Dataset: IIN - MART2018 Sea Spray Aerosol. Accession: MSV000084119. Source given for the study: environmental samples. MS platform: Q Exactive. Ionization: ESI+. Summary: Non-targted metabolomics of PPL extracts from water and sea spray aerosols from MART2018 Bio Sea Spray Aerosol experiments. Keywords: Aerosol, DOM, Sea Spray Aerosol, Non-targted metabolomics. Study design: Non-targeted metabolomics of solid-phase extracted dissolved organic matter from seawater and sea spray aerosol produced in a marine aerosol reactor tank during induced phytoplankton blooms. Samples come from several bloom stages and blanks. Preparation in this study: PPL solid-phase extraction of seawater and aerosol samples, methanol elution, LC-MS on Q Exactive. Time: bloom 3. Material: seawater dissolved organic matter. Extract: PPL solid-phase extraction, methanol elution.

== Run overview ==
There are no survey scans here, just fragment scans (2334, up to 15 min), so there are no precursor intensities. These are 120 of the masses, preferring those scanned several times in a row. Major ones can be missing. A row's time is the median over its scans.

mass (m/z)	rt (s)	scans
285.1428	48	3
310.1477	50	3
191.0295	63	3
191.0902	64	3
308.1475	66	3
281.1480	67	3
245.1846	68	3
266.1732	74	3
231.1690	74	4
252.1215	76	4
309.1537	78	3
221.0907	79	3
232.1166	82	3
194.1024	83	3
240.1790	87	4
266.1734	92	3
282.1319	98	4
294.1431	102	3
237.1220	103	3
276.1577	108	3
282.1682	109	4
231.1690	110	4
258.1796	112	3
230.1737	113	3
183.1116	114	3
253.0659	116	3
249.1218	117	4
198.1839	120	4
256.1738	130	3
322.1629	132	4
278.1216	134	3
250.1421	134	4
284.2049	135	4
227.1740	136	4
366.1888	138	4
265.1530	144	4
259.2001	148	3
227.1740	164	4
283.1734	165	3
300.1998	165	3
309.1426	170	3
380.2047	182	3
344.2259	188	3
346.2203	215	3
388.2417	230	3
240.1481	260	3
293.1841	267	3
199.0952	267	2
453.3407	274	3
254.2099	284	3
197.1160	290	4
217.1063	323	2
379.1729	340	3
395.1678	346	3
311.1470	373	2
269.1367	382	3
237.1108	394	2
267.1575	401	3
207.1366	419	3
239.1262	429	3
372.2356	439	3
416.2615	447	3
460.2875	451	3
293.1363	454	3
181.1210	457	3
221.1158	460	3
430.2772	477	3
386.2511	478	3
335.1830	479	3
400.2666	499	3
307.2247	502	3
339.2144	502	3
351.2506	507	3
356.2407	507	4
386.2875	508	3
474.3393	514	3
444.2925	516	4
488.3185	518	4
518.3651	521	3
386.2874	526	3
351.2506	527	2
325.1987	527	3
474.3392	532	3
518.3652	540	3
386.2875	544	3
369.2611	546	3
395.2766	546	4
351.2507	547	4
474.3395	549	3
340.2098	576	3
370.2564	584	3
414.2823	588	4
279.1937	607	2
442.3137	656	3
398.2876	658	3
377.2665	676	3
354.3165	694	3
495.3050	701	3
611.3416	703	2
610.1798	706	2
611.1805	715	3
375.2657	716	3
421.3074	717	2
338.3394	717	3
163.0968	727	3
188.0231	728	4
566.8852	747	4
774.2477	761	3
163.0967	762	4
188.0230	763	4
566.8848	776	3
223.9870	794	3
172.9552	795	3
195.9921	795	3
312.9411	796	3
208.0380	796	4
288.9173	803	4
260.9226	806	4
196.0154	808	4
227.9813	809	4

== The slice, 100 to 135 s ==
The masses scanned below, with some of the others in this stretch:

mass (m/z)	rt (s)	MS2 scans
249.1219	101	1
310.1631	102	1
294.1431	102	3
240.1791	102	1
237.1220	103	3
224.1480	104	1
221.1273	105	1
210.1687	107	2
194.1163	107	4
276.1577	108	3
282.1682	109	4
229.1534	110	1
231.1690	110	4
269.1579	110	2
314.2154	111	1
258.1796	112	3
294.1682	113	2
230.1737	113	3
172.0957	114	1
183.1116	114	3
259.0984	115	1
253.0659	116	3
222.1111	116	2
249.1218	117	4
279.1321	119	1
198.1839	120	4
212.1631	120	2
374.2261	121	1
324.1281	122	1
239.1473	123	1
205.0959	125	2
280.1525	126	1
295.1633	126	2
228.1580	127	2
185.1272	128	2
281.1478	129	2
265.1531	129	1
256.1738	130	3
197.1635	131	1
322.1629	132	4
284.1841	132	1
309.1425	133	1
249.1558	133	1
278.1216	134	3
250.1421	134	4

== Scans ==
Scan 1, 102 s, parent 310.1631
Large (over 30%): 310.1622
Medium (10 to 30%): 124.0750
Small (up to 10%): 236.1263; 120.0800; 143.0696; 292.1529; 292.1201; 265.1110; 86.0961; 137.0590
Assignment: Ion formula probably C16H24NO5+.
Peak assignments: 310.1622: precursor; 292.1529: C16H22NO4+ (loss of H2O); 236.1263: C13H18NO3+ (loss of C3H6O2); 143.0696: C7H11O3+; 137.0590: C8H9O2+; 124.0750: C7H10NO+; 120.0800: C8H10N+; 86.0961: C5H12N+

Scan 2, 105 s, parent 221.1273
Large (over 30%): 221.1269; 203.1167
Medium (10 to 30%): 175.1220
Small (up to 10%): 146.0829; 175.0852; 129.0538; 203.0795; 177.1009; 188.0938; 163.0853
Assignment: C12H17N2O2+; most likely C12H16N2O2 as [M+H]+. No structure assigned.
Peak assignments: 221.1269: precursor; 203.1167: C12H15N2O+ (loss of H2O); 177.1009: C10H13N2O+ (loss of C2H4O); 175.1220: C11H15N2+ (loss of CH2O2); 175.0852: C10H11N2O+ (loss of C2H6O); 146.0829: C9H10N2+•

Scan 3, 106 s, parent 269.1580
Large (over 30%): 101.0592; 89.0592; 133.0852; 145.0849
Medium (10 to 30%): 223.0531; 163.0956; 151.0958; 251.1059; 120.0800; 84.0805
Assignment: Small ions: 163.0956 C7H15O4+, 151.0958 C6H15O4+, 133.0852 C6H13O3+, 101.0592 C5H9O2+, 89.0592 C4H9O2+, 84.0805 C5H10N+. Possible markers: 133.0852 (polyethylene glycol unit), 89.0592 (polyethylene glycol unit).

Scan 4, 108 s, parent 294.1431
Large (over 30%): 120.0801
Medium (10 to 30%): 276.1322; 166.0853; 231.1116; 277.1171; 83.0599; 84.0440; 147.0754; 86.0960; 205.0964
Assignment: [M+H]+ of C14H19N3O4; a weak lead is Gln-Phe, NC(=O)CCC(N)C(=O)NC(Cc1ccccc1)C(=O)O or something close to it. Likely class: Carboxylic acids and derivatives.
Peak assignments: 277.1171: C14H17N2O4+ (loss of NH3); 276.1322: C14H18N3O3+ (loss of H2O); 231.1116: C13H15N2O2+ (loss of CH5NO2); 205.0964: C11H13N2O2+ (loss of C3H7NO2); 166.0853: C9H12NO2+; 147.0754: C5H11N2O3+; 120.0801: C8H10N+; 86.0960: C5H12N+; 84.0440: C4H6NO+; 83.0599: C4H7N2+

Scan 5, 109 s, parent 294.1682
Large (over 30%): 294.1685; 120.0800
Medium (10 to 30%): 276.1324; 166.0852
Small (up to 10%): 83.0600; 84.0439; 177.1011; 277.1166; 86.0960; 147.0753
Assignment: The ion is C16H24NO4+. A better scan would help confirm this.
Peak assignments: 294.1685: precursor; 166.0852: C9H12NO2+; 120.0800: C8H10N+; 86.0960: C5H12N+; 84.0439: C4H6NO+

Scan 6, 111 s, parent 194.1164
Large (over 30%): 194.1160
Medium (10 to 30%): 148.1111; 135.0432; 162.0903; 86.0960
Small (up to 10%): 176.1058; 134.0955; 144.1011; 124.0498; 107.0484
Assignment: The ion is C11H16NO2+.
Peak assignments: 194.1160: precursor; 176.1058: C11H14NO+ (loss of H2O); 162.0903: C10H12NO+ (loss of CH4O); 148.1111: C10H14N+ (loss of CH2O2); 144.1011: C7H14NO2+ (loss of C4H2); 135.0432: C8H7O2+ (loss of C3H9N); 134.0955: C9H12N+ (loss of C2H4O2); 107.0484: C7H7O+ (loss of C4H9NO); 86.0960: C5H12N+

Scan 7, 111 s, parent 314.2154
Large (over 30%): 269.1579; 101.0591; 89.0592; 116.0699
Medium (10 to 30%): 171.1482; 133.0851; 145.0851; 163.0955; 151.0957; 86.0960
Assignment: Ion formula probably C13H32NO7+.
Peak assignments: 269.1579: C11H25O7+ (loss of C2H7N); 163.0955: C7H15O4+; 151.0957: C6H15O4+; 145.0851: C7H13O3+; 133.0851: C6H13O3+; 101.0591: C5H9O2+; 89.0592: C4H9O2+

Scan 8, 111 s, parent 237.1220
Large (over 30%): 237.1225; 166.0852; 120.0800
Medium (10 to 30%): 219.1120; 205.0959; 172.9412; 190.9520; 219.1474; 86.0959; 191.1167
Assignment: The ion is C12H17N2O3+.
Peak assignments: 237.1225: precursor; 219.1120: C12H15N2O2+ (loss of H2O); 205.0959: C11H13N2O2+ (loss of CH4O); 191.1167: C11H15N2O+ (loss of CH2O2); 166.0852: C9H12NO2+ (loss of C3H5NO); 120.0800: C8H10N+; 86.0959: C5H12N+

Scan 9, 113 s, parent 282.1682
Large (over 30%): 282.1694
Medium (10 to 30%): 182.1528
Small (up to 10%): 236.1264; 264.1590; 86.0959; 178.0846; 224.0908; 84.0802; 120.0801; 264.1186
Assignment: The ion is C15H24NO4+.
Peak assignments: 282.1694: precursor; 236.1264: C13H18NO3+ (loss of C2H6O); 224.0908: C11H14NO4+ (loss of C4H10); 182.1528: C11H20NO+; 178.0846: C10H12NO2+; 120.0801: C8H10N+; 86.0959: C5H12N+; 84.0802: C5H10N+

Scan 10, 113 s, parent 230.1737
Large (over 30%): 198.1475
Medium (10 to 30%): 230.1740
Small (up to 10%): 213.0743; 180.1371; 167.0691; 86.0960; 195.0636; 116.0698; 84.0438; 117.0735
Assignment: The ion is C12H24NO3+.
Peak assignments: 230.1740: precursor; 198.1475: C11H20NO2+ (loss of CH4O); 180.1371: C11H18NO+

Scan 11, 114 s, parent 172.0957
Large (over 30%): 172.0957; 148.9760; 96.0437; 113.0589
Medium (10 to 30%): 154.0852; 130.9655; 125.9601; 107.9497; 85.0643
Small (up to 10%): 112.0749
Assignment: Ion formula probably C8H14NO3+.
Peak assignments: 172.0957: precursor; 154.0852: C8H12NO2+ (loss of H2O); 113.0589: C6H9O2+ (loss of C2H5NO); 112.0749: C6H10NO+ (loss of C2H4O2); 96.0437: C5H6NO+ (loss of C3H8O2); 85.0643: C5H9O+ (loss of C3H5NO2)

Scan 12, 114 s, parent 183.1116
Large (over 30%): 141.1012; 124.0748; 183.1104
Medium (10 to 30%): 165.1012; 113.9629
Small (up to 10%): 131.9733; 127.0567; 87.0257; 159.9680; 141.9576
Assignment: The ion is C9H15N2O2+.
Peak assignments: 183.1104: precursor; 165.1012: C9H13N2O+ (loss of H2O); 141.1012: C7H13N2O+ (loss of C2H2O); 124.0748: C7H10NO+ (loss of C2H5NO)

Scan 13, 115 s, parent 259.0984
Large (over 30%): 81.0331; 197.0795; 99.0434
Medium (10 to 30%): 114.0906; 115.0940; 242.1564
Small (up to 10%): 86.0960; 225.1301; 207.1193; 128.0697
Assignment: Small ions: 99.0434 C5H7O2+, 81.0331 C5H5O+.

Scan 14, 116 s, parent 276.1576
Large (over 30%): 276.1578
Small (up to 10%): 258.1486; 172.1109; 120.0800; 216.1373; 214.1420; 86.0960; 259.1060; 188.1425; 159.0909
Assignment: The ion is C16H22NO3+.
Peak assignments: 276.1578: precursor; 216.1373: C14H18NO+ (loss of C2H4O2); 188.1425: C13H18N+ (loss of C3H4O3); 172.1109: C12H14N+; 120.0800: C8H10N+; 86.0960: C5H12N+

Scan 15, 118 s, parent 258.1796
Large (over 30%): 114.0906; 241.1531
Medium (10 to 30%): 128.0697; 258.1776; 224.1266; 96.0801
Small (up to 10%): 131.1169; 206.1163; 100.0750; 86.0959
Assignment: C12H24N3O3+; most likely C12H23N3O3 as [M+H]+. No structure assigned. Likely class: Fatty Acyls.
Peak assignments: 258.1776: precursor; 241.1531: C12H21N2O3+ (loss of NH3); 131.1169: C6H15N2O+; 128.0697: C6H10NO2+; 114.0906: C6H12NO+; 100.0750: C5H10NO+; 96.0801: C6H10N+; 86.0959: C5H12N+
Structure candidates for C12H23N3O3 [M+H]+, most likely first: NC(=O)CCCCCNC(=O)CCCCC(N)=O (in silico) (0.18); none of these (0.82)

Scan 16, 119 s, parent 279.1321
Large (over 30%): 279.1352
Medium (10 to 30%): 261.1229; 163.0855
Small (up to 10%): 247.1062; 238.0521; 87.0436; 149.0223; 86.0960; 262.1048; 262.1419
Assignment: Neutral losses: NH3 to 262.1048, H2O to 261.1229, CH4O to 247.1062. Small ions: 87.0436 C4H7O2+, 86.0960 C5H12N+. Possible markers: 86.0960 (leucine or isoleucine immonium).

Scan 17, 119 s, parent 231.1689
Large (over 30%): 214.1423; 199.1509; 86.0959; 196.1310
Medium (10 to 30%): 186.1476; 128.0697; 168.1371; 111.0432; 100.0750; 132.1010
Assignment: C11H23N2O3+; most likely C11H22N2O3 as [M+H]+. No structure assigned. A better scan would help confirm this.
Peak assignments: 214.1423: C11H20NO3+ (loss of NH3); 196.1310: C11H18NO2+ (loss of H2O + NH3); 186.1476: C10H20NO2+ (loss of CH3NO); 168.1371: C10H18NO+ (loss of CH5NO2); 132.1010: C6H14NO2+ (loss of C5H9NO); 128.0697: C6H10NO2+; 111.0432: C6H7O2+; 100.0750: C5H10NO+; 86.0959: C5H12N+

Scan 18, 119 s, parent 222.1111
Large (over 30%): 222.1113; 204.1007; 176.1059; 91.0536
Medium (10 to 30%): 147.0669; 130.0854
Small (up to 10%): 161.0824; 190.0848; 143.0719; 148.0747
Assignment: C12H16NO3+; most likely C12H15NO3 as [M+H]+. No structure assigned.
Peak assignments: 222.1113: precursor; 204.1007: C12H14NO2+ (loss of H2O); 190.0848: C11H12NO2+ (loss of CH4O); 176.1059: C11H14NO+ (loss of CH2O2); 148.0747: C9H10NO+ (loss of C3H6O2); 147.0669: C9H9NO+•; 130.0854: C6H12NO2+ (loss of C6H4O); 91.0536: C7H7+

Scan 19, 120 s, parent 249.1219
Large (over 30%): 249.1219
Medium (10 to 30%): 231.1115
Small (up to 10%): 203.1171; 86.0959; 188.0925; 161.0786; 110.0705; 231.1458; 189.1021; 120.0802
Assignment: The ion is C13H17N2O3+.
Peak assignments: 249.1219: precursor; 231.1115: C13H15N2O2+ (loss of H2O); 203.1171: C12H15N2O+ (loss of CH2O2); 120.0802: C8H10N+; 86.0959: C5H12N+

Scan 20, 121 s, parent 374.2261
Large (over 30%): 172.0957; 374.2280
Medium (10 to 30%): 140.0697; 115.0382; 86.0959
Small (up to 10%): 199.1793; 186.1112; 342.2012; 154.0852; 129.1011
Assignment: C17H32N3O6+; most likely C17H31N3O6 as [M+H]+. No structure assigned. Likely class: Carboxylic acids and derivatives.
Peak assignments: 374.2280: precursor; 342.2012: C16H28N3O5+ (loss of CH4O); 199.1793: C11H23N2O+; 186.1112: C9H16NO3+; 172.0957: C8H14NO3+; 154.0852: C8H12NO2+; 140.0697: C7H10NO2+; 129.1011: C6H13N2O+; 115.0382: C5H7O3+; 86.0959: C5H12N+
Structure candidates for C17H31N3O6 [M+H]+, most likely first: COC(=O)CCC(=O)NCCCCNCCCNC(=O)CCC(=O)OC (in silico) (0.21); none of these (0.79)

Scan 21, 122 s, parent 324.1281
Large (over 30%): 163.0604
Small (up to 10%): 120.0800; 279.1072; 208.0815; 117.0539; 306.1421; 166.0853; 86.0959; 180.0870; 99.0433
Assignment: C13H18N5O5+; most likely C13H17N5O5 as [M+H]+. No structure assigned. Likely class: Purine nucleosides.
Peak assignments: 279.1072: C12H15N4O4+ (loss of CH3NO); 163.0604: C7H7N4O+; 120.0800: C8H10N+

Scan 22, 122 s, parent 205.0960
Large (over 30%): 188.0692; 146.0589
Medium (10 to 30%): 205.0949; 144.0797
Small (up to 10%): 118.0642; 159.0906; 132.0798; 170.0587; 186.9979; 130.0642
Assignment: [M+H]+, C11H12N2O2, c1cccc2c(CC(N)C(=O)O)c[nH]c12, Tryptophan [level 2] Ambiguous: O=C(O)CNCc1c[nH]c2ccccc12 fits too. Compound class: Organoheterocyclic compounds / Indoles and derivatives.
Peak assignments: 205.0949: precursor; 188.0692: C11H10NO2+ (loss of NH3); 170.0587: C11H8NO+ (loss of H2O + NH3); 159.0906: C10H11N2+ (loss of CH2O2); 146.0589: C9H8NO+ (loss of C2H5NO); 144.0797: C10H10N+ (loss of CH3NO2); 132.0798: C9H10N+ (loss of C2H3NO2); 130.0642: C9H8N+ (loss of C2H5NO2); 118.0642: C8H8N+ (loss of C3H5NO2)

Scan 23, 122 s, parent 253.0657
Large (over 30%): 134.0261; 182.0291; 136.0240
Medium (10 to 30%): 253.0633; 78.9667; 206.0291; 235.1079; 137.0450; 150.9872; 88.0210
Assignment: C8H17N2O3S2+; most likely C8H16N2O3S2 as [M+H]+. No structure assigned. Likely class: Carboxylic acids and derivatives.
Peak assignments: 253.0633: precursor; 206.0291: C7H12NO2S2+ (loss of CH5NO); 182.0291: C5H12NO2S2+ (loss of C3H5NO); 150.9872: C4H7O2S2+; 137.0450: C5H13S2+; 136.0240: C4H10NS2+; 134.0261: C4H8NO2S+; 88.0210: C3H6NS+; 78.9667: CH3S2+

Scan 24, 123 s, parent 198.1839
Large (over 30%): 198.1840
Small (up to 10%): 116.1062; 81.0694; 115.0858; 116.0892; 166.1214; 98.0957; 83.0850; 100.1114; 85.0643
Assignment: C12H24NO+; most likely C12H23NO as [M+H]+. No structure assigned.

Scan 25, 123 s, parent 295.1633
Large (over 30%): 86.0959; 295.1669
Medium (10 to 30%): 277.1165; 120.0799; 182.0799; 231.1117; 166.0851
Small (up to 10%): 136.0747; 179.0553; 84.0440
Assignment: [M+H]+ of C15H22N2O4; a weak lead is H-Leu-Tyr-OH, CC(C)CC(N)C(=O)NC(Cc1ccc(O)cc1)C(=O)O or something close to it. Likely class: Carboxylic acids and derivatives.
Peak assignments: 295.1669: precursor; 231.1117: C13H15N2O2+; 182.0799: C9H12NO3+; 166.0851: C9H12NO2+; 136.0747: C8H10NO+; 120.0799: C8H10N+; 86.0959: C5H12N+; 84.0440: C4H6NO+

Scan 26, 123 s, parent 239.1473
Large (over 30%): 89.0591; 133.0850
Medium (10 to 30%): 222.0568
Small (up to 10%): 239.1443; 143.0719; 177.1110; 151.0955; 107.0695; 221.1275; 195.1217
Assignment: The ion is C10H23O6+. Likely class: Organooxygen compounds. May be an in-source fragment.
Peak assignments: 133.0850: C6H13O3+; 89.0591: C4H9O2+

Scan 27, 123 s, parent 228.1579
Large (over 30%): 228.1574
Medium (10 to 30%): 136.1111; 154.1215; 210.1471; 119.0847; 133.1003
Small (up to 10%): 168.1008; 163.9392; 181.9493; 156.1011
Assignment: C12H22NO3+; most likely C12H21NO3 as [M+H]+. No structure assigned.
Peak assignments: 228.1574: precursor; 210.1471: C12H20NO2+ (loss of H2O); 168.1008: C9H14NO2+ (loss of C3H8O); 156.1011: C8H14NO2+ (loss of C4H8O); 154.1215: C9H16NO+ (loss of C3H6O2); 136.1111: C9H14N+ (loss of C3H8O3); 133.1003: C10H13+; 119.0847: C9H11+

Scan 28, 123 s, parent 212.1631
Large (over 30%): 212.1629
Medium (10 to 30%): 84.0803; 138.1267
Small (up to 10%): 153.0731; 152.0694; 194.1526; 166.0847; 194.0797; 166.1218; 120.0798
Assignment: The ion is C12H22NO2+.
Peak assignments: 212.1629: precursor; 194.1526: C12H20NO+ (loss of H2O); 166.1218: C10H16NO+ (loss of C2H6O); 138.1267: C9H16N+ (loss of C3H6O2); 84.0803: C5H10N+

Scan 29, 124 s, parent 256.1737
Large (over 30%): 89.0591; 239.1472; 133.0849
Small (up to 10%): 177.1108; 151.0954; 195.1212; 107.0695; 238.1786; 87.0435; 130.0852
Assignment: C10H22O6, seen as [M+NH4]+; assigned to pentaethylene glycol, OCCOCCOCCOCCOCCO. Likely class: Organooxygen compounds.
Peak assignments: 239.1472: C10H23O6+ (loss of NH3); 195.1212: C8H19O5+ (piece *OCCOCCOCCOCCO); 177.1108: C8H17O4+ (piece *CCOCCOCCOCCO); 151.0954: C6H15O4+ (piece *OCCOCCOCCO); 133.0849: C6H13O3+ (piece *CCOCCOCCO); 89.0591: C4H9O2+ (piece *CCOCCO)
Structure candidates for C10H22O6 [M+NH4]+, most likely first: pentaethylene glycol, OCCOCCOCCOCCOCCO (0.91); none of these (0.09)

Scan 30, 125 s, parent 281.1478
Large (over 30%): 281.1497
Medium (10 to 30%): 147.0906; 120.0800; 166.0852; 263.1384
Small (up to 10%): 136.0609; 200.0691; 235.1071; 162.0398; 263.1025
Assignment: Candidate ion formulas, none certain: C14H21N2O4+, score 0.78. The first would be C14H20N2O4 as [M+H]+. If C14H21N2O4+: assigned product ions: 235.1071 C12H15N2O3+, 200.0691 C12H10NO2+, 166.0852 C9H12NO2+, 147.0906 C9H11N2+, 120.0800 C8H10N+. Neutral losses: H2O to 263.1384, C2H6O to 235.1071.

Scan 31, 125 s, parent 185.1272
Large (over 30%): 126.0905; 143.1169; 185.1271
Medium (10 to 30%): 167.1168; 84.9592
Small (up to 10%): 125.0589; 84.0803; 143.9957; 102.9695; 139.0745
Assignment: The ion is C9H17N2O2+.
Peak assignments: 185.1271: precursor; 167.1168: C9H15N2O+ (loss of H2O); 143.1169: C7H15N2O+ (loss of C2H2O); 126.0905: C7H12NO+ (loss of C2H5NO); 125.0589: C7H9O2+ (loss of C2H8N2); 84.0803: C5H10N+

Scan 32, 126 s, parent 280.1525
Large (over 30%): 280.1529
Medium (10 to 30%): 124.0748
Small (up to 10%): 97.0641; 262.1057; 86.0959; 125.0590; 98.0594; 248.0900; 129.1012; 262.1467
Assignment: The ion is C15H22NO4+.
Peak assignments: 280.1529: precursor; 125.0590: C7H9O2+; 124.0748: C7H10NO+; 98.0594: C5H8NO+; 97.0641: C6H9O+; 86.0959: C5H12N+

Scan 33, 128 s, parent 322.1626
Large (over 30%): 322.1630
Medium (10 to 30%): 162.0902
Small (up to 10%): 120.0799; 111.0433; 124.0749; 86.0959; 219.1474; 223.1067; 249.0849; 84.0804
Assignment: The ion is C17H24NO5+.
Peak assignments: 322.1630: precursor; 162.0902: C10H12NO+; 124.0749: C7H10NO+; 120.0799: C8H10N+; 111.0433: C6H7O2+; 86.0959: C5H12N+; 84.0804: C5H10N+

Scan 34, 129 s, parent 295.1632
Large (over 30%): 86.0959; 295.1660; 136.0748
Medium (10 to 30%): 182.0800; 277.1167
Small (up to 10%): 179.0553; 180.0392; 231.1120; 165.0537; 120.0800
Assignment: [M+H]+ of C15H22N2O4; a weak lead is H-Leu-Tyr-OH, CC(C)CC(N)C(=O)NC(Cc1ccc(O)cc1)C(=O)O or something close to it. Likely class: Carboxylic acids and derivatives.
Peak assignments: 295.1660: precursor; 231.1120: C13H15N2O2+; 182.0800: C9H12NO3+; 165.0537: C9H9O3+; 136.0748: C8H10NO+; 86.0959: C5H12N+

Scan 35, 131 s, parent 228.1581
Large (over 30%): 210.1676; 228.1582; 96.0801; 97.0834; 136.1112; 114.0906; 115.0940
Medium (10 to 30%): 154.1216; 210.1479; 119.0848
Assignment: C12H22NO3+; most likely C12H21NO3 as [M+H]+. No structure assigned.
Peak assignments: 228.1582: precursor; 210.1479: C12H20NO2+ (loss of H2O); 154.1216: C9H16NO+ (loss of C3H6O2); 136.1112: C9H14N+ (loss of C3H8O3); 119.0848: C9H11+; 114.0906: C6H12NO+; 96.0801: C6H10N+

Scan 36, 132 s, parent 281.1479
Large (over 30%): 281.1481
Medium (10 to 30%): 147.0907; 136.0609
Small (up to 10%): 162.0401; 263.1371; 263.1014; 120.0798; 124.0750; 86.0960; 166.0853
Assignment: Ion formula probably C14H21N2O4+.
Peak assignments: 281.1481: precursor; 263.1371: C14H19N2O3+ (loss of H2O); 166.0853: C9H12NO2+; 147.0907: C9H11N2+; 124.0750: C7H10NO+; 120.0798: C8H10N+; 86.0960: C5H12N+

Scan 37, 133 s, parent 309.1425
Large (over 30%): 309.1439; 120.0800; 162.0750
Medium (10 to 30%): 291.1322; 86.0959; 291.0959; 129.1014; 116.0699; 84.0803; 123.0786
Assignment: C15H21N2O5+; most likely C15H20N2O5 as [M+H]+. No structure assigned. Likely class: Carboxylic acids and derivatives.
Peak assignments: 309.1439: precursor; 291.1322: C15H19N2O4+ (loss of H2O); 162.0750: C6H12NO4+; 129.1014: C6H13N2O+; 120.0800: C8H10N+; 116.0699: C5H10NO2+; 86.0959: C5H12N+; 84.0803: C5H10N+

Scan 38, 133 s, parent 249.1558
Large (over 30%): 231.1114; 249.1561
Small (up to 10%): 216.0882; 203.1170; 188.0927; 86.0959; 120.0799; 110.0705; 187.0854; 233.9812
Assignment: The ion is C12H22N2NaO2+. Another ion of the same compound would help confirm this.

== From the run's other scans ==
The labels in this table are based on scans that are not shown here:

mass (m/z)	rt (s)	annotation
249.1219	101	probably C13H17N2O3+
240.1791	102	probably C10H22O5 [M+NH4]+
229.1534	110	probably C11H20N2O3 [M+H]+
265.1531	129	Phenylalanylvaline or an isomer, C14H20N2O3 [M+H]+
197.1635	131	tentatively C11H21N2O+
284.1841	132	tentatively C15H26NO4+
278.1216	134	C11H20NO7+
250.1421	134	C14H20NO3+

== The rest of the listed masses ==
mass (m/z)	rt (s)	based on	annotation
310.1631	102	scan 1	tentatively C16H24NO5+
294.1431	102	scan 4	tentatively Gln-Phe or an isomer, C14H19N3O4 [M+H]+
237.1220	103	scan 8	C12H17N2O3+
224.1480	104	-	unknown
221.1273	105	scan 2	probably C12H16N2O2 [M+H]+
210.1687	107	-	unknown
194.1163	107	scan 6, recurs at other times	C11H16NO2+ (perhaps background, or a peak's tail)
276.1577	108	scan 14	C16H22NO3+
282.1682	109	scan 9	C15H24NO4+
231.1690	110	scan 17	probably C11H22N2O3 [M+H]+
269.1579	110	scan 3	unknown
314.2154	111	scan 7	tentatively C13H32NO7+
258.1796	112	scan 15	probably C12H23N3O3 [M+H]+
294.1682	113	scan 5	probably C16H24NO4+
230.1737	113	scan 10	C12H24NO3+
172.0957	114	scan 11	tentatively C8H14NO3+
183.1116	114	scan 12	C9H15N2O2+
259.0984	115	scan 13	unknown
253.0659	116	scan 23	probably C8H16N2O3S2 [M+H]+
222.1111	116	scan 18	probably C12H15NO3 [M+H]+
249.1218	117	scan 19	C13H17N2O3+
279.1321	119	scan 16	unknown
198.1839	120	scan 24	probably C12H23NO [M+H]+
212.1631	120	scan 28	C12H22NO2+
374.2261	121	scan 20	probably C17H31N3O6 [M+H]+
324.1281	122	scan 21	probably C13H17N5O5 [M+H]+
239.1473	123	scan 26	C10H23O6+
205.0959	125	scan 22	putatively Tryptophan or an isomer, C11H12N2O2 [M+H]+
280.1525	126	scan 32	C15H22NO4+
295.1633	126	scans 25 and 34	tentatively H-Leu-Tyr-OH or an isomer, C15H22N2O4 [M+H]+
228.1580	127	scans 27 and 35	probably C12H21NO3 [M+H]+
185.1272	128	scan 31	C9H17N2O2+
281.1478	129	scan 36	tentatively C14H21N2O4+
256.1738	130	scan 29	pentaethylene glycol, C10H22O6 [M+NH4]+, usually a lab contaminant
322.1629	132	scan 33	C17H24NO5+
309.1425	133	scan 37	probably C15H20N2O5 [M+H]+
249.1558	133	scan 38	probably C12H22N2NaO2+